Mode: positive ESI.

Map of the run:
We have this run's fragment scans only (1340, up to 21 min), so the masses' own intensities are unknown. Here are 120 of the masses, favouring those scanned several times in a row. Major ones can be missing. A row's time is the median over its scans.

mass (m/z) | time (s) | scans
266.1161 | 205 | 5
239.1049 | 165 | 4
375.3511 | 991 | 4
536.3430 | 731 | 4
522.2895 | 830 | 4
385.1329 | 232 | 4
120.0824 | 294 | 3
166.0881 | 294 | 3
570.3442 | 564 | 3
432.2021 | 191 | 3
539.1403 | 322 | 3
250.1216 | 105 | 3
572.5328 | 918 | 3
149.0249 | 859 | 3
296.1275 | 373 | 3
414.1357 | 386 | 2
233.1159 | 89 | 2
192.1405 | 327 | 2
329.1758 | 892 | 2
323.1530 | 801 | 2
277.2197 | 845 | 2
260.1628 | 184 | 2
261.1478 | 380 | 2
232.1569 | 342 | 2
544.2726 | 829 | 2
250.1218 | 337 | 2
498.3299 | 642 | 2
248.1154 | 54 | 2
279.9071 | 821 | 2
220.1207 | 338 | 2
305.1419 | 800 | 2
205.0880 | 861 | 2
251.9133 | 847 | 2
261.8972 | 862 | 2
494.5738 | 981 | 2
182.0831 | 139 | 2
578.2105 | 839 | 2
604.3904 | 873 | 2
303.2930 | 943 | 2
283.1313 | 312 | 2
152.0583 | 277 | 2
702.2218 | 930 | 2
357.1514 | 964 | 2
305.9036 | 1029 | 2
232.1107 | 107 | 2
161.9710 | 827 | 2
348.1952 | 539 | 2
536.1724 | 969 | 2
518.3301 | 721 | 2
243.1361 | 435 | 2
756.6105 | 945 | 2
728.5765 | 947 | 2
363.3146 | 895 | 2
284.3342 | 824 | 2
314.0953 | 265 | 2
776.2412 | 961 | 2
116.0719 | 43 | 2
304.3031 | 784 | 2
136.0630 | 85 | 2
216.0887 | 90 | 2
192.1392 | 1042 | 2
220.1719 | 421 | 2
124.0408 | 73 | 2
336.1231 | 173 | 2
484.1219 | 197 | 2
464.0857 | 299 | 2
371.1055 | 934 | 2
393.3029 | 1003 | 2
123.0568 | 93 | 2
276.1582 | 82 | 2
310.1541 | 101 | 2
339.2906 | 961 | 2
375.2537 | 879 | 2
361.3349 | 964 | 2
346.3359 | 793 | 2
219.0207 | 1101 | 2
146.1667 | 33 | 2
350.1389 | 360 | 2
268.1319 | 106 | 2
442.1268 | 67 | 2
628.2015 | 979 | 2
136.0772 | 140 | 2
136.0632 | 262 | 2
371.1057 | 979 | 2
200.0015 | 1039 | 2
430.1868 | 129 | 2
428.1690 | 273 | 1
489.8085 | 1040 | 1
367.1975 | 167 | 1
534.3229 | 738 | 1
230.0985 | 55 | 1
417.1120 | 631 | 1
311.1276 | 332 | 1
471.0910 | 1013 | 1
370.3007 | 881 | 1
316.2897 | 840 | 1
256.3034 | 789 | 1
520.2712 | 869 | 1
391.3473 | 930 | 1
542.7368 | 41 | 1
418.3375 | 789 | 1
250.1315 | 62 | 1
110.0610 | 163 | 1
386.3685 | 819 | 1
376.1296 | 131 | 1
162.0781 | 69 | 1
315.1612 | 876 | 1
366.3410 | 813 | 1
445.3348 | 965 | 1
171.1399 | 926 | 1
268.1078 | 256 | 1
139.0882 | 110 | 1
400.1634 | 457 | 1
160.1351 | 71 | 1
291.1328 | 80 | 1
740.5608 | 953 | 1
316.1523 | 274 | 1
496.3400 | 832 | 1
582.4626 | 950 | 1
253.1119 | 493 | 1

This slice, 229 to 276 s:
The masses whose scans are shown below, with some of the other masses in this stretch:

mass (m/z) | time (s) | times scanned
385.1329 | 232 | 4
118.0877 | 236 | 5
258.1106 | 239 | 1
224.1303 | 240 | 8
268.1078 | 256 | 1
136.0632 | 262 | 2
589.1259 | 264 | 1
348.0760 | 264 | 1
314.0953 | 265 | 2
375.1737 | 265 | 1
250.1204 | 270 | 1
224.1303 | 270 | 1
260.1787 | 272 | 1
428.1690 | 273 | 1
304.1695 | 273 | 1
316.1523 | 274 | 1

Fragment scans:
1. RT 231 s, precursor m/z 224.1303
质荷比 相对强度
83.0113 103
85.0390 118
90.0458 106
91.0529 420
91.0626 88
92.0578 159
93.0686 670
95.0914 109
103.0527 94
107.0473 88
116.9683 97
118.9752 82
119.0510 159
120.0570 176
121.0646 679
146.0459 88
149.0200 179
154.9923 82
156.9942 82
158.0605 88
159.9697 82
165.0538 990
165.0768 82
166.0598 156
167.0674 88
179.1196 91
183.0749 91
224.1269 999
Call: Ion formula probably C12H18NO3+. Estimated probability 0.88.
Assigned peaks:
83.0113 C4H3O2+
91.0529 C7H7+
93.0686 C7H9+
103.0527 C8H7+
119.0510 C8H7O+
121.0646 C8H9O+
158.0605 C10H8NO+
165.0538 C9H9O3+
224.1269 C12H18NO3+ (precursor)

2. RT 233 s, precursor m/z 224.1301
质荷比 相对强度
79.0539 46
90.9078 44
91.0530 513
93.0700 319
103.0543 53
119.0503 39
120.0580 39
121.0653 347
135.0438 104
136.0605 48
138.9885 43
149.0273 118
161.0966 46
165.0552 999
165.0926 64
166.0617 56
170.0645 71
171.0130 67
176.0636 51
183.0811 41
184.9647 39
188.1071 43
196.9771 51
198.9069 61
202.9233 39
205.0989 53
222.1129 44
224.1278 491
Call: Composition C12H18NO3+; not identified further. Estimated probability 0.99.
Assigned peaks:
79.0539 C6H7+
91.0530 C7H7+
93.0700 C7H9+
103.0543 C8H7+
121.0653 C8H9O+
135.0438 C8H7O2+
161.0966 C11H13O+
165.0552 C9H9O3+
165.0926 C10H13O2+
188.1071 C12H14NO+
224.1278 C12H18NO3+ (precursor)

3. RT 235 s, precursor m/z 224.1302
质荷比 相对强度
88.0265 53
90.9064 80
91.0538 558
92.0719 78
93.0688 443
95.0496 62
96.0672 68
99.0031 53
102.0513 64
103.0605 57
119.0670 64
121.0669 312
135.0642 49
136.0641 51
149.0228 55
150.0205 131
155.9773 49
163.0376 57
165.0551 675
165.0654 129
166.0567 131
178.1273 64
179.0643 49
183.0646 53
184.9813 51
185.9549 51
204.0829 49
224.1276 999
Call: Composition C12H18NO3+; not identified further. Estimated probability 0.97.
Assigned peaks:
91.0538 C7H7+
92.0719 C3H10NO2+
93.0688 C7H9+
95.0496 C6H7O+
165.0551 C9H9O3+
224.1276 C12H18NO3+ (precursor)

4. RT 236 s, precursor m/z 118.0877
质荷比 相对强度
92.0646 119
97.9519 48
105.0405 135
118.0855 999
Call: Ion formula probably C5H12NO2+.

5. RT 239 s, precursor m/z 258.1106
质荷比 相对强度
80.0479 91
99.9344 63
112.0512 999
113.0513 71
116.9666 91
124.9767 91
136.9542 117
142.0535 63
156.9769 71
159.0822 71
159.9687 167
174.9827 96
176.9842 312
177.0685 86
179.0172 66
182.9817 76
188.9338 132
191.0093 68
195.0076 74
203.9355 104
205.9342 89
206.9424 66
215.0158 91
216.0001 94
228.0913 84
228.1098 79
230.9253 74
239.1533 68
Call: Ion formula probably C10H16N3O5+. Estimated probability 0.69.
Assigned peaks:
80.0479 C5H6N+
112.0512 C4H6N3O+

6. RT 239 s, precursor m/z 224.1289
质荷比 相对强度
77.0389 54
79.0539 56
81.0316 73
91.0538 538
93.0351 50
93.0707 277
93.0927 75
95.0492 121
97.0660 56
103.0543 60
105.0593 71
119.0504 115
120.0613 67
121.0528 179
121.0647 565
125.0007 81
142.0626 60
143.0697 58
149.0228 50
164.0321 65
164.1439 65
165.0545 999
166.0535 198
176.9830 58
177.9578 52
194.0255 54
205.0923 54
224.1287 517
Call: Composition C12H18NO3+; not identified further. Estimated probability 0.94.
Assigned peaks:
77.0389 C6H5+
79.0539 C6H7+
91.0538 C7H7+
93.0351 C6H5O+
93.0707 C7H9+
95.0492 C6H7O+
97.0660 C6H9O+
103.0543 C8H7+
119.0504 C8H7O+
121.0647 C8H9O+
143.0697 C7H11O3+
165.0545 C9H9O3+
224.1287 C12H18NO3+ (precursor)

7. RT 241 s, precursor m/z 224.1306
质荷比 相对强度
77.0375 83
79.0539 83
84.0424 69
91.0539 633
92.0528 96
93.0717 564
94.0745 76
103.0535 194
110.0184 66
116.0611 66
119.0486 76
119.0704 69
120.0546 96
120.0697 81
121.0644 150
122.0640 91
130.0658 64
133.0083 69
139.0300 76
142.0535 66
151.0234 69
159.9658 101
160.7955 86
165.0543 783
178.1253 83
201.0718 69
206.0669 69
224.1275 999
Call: Composition C12H18NO3+; not identified further. Estimated probability 0.98.
Assigned peaks:
77.0375 C6H5+
79.0539 C6H7+
91.0539 C7H7+
93.0717 C7H9+
103.0535 C8H7+
119.0486 C8H7O+
119.0704 C5H11O3+
121.0644 C8H9O+
130.0658 C9H8N+
165.0543 C9H9O3+
224.1275 C12H18NO3+ (precursor)

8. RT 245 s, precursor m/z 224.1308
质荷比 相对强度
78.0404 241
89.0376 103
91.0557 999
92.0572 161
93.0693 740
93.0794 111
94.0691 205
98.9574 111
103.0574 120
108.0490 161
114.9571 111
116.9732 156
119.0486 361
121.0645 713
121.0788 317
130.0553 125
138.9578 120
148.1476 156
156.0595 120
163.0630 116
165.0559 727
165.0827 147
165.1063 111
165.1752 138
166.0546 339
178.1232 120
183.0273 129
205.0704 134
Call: Neutral losses: CH2O2 to 178.1232, C3H9N to 165.0559. Ranked ion formulas (unconfirmed): C12H18NO3+, score 0.65. Top candidate: [M+H]+ of C12H17NO3. Under C12H18NO3+: assigned ions: 178.1232 C11H16NO+, 165.0559 C9H9O3+, 121.0645 C8H9O+, 119.0486 C8H7O+, 93.0693 C7H9+, 91.0557 C7H7+, 89.0376 C7H5+. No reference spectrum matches.

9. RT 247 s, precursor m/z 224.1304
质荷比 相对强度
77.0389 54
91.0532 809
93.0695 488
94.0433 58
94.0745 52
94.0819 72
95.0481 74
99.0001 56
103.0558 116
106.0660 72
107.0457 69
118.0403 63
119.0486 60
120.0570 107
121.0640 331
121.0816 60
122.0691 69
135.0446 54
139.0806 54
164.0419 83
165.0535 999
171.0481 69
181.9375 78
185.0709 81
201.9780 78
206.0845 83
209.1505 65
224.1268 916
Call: Composition C12H18NO3+; not identified further. Estimated probability 1.00.
Assigned peaks:
77.0389 C6H5+
91.0532 C7H7+
93.0695 C7H9+
95.0481 C6H7O+
103.0558 C8H7+
106.0660 C7H8N+
119.0486 C8H7O+
121.0640 C8H9O+
135.0446 C8H7O2+
165.0535 C9H9O3+
224.1268 C12H18NO3+ (precursor)

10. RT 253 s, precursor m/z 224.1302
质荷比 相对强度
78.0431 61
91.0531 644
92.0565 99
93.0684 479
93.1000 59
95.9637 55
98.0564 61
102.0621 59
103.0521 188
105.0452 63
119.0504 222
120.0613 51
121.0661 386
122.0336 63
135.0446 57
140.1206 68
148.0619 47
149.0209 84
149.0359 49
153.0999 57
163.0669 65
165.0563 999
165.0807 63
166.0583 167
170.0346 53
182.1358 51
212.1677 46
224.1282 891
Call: Composition C12H18NO3+; not identified further. Estimated probability 0.97.
Assigned peaks:
91.0531 C7H7+
93.0684 C7H9+
119.0504 C8H7O+
121.0661 C8H9O+
135.0446 C8H7O2+
165.0563 C9H9O3+
224.1282 C12H18NO3+ (precursor)

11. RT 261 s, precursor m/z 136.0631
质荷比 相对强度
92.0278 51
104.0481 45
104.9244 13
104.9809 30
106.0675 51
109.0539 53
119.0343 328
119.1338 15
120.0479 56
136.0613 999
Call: Composition C5H6N5+; not identified further. Estimated probability 1.00.
Assigned peaks:
119.0343 C5H3N4+
136.0613 C5H6N5+ (precursor)

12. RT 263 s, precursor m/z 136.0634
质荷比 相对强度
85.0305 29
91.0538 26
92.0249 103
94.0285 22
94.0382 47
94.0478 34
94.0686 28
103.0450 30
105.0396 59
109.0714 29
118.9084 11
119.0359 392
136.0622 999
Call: Composition C5H6N5+; not identified further. A better scan would help confirm this. Estimated probability 0.96.
Assigned peaks:
92.0249 C4H2N3+
94.0382 C4H4N3+
119.0359 C5H3N4+
136.0622 C5H6N5+ (precursor)

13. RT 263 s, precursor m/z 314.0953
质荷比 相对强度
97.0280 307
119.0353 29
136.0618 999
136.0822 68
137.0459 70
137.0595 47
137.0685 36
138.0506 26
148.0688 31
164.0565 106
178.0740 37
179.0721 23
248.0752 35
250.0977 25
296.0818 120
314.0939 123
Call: [M+H]+ of C11H15N5O4S; best candidate, uncertain: 5'-Deoxy-5'-(methylsulfinyl)adenosine, C[S+]([O-])CC1OC(n2cnc3c(N)ncnc32)C(O)C1O. Estimated probability 0.70. Likely class: 5'-deoxyribonucleosides.
Assigned peaks:
97.0280 C5H5O2+
137.0459 C5H5N4O+
137.0595 C8H9O2+
164.0565 C6H6N5O+
296.0818 C11H14N5O3S+
314.0939 C11H16N5O4S+ (precursor)
Chance of each structure for C11H15N5O4S [M+H]+:
5'-Deoxy-5'-(methylsulfinyl)adenosine, C[S+]([O-])CC1OC(n2cnc3c(N)ncnc32)C(O)C1O: 0.70
not listed: 0.30

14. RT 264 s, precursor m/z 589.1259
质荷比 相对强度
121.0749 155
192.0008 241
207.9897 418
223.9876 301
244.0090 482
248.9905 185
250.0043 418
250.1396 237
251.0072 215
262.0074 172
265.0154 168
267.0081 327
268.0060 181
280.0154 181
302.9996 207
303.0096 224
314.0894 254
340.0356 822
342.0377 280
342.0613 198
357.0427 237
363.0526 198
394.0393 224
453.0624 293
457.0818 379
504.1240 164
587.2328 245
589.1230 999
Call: Neutral losses: C5H8O4 to 457.0818, C12H20O10 to 265.0154. No confident formula. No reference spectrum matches.

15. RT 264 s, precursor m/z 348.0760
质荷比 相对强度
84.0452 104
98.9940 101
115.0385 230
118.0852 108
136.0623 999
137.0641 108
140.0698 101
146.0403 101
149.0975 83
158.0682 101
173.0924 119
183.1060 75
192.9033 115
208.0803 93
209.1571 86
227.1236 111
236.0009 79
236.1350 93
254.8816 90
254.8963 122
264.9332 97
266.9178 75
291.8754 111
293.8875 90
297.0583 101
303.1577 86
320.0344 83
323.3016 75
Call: Fragments with one fitting formula: 118.0852 C5H12NO2+, 84.0452 C4H6NO+. No confident formula. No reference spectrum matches.

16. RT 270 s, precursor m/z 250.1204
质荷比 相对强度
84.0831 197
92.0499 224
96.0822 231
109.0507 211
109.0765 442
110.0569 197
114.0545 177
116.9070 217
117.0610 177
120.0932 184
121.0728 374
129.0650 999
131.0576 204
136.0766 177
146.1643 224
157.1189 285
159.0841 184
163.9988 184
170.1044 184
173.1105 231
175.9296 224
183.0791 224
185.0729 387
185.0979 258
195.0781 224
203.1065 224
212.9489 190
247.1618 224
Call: Ion formula probably C12H16N3O3+. Estimated probability 0.65.
Assigned peaks:
92.0499 C6H6N+
96.0822 C6H10N+
109.0765 C6H9N2+
114.0545 C5H8NO2+
129.0650 C5H9N2O2+
136.0766 C8H10NO+
185.0729 C11H9N2O+
195.0781 C9H11N2O3+

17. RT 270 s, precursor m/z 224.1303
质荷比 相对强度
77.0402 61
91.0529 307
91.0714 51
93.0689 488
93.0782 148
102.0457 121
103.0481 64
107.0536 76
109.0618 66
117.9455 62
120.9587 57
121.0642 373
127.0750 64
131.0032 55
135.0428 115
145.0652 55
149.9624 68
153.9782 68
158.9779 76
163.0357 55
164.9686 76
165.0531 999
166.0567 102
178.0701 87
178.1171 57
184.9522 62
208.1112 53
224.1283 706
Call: Composition C12H18NO3+; not identified further. Estimated probability 0.96.
Assigned peaks:
77.0402 C6H5+
91.0529 C7H7+
93.0689 C7H9+
121.0642 C8H9O+
127.0750 C7H11O2+
135.0428 C8H7O2+
145.0652 C10H9O+
165.0531 C9H9O3+
224.1283 C12H18NO3+ (precursor)

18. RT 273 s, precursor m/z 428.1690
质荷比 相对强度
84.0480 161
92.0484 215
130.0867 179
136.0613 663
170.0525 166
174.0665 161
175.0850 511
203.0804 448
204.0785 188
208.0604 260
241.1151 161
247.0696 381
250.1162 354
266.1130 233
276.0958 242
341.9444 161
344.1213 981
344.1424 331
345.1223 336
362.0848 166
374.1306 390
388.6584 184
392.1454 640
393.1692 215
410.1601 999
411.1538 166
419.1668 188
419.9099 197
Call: Neutral losses: 2 H2O to 392.1454, 3 H2O to 374.1306, C6H10O5 to 266.1130. Ranked ion formulas (unconfirmed): C18H26N3O9+, score 0.46. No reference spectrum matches.

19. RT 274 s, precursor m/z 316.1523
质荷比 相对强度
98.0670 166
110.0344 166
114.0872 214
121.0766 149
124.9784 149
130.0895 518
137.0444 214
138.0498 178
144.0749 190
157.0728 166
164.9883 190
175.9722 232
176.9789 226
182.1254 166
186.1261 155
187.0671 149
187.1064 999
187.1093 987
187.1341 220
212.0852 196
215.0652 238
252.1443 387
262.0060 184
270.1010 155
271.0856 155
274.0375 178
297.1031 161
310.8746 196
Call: Neutral losses: C5H7NO3 to 187.1093, C5H7NO3 to 187.1064. No confident formula. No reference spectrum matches.

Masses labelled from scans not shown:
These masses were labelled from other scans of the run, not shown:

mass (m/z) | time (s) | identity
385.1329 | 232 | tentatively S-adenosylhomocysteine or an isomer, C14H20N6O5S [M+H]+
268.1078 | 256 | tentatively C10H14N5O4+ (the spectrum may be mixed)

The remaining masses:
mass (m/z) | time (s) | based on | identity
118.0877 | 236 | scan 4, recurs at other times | tentatively C5H12NO2+ (perhaps background, or a peak's tail)
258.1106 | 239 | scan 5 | tentatively C10H16N3O5+
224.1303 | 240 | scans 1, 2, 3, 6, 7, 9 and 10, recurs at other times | tentatively C12H18NO3+ (perhaps background, or a peak's tail)
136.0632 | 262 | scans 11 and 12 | C5H6N5+
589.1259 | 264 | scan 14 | unlabelled
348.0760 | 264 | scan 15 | unlabelled
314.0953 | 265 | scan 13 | tentatively 5'-Deoxy-5'-(methylsulfinyl)adenosine, C11H15N5O4S [M+H]+
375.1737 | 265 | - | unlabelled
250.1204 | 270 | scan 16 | tentatively C12H16N3O3+
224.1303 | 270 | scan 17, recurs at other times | C12H18NO3+ (perhaps background, or a peak's tail)
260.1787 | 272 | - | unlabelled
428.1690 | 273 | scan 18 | unlabelled
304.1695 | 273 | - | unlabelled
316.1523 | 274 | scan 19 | unlabelled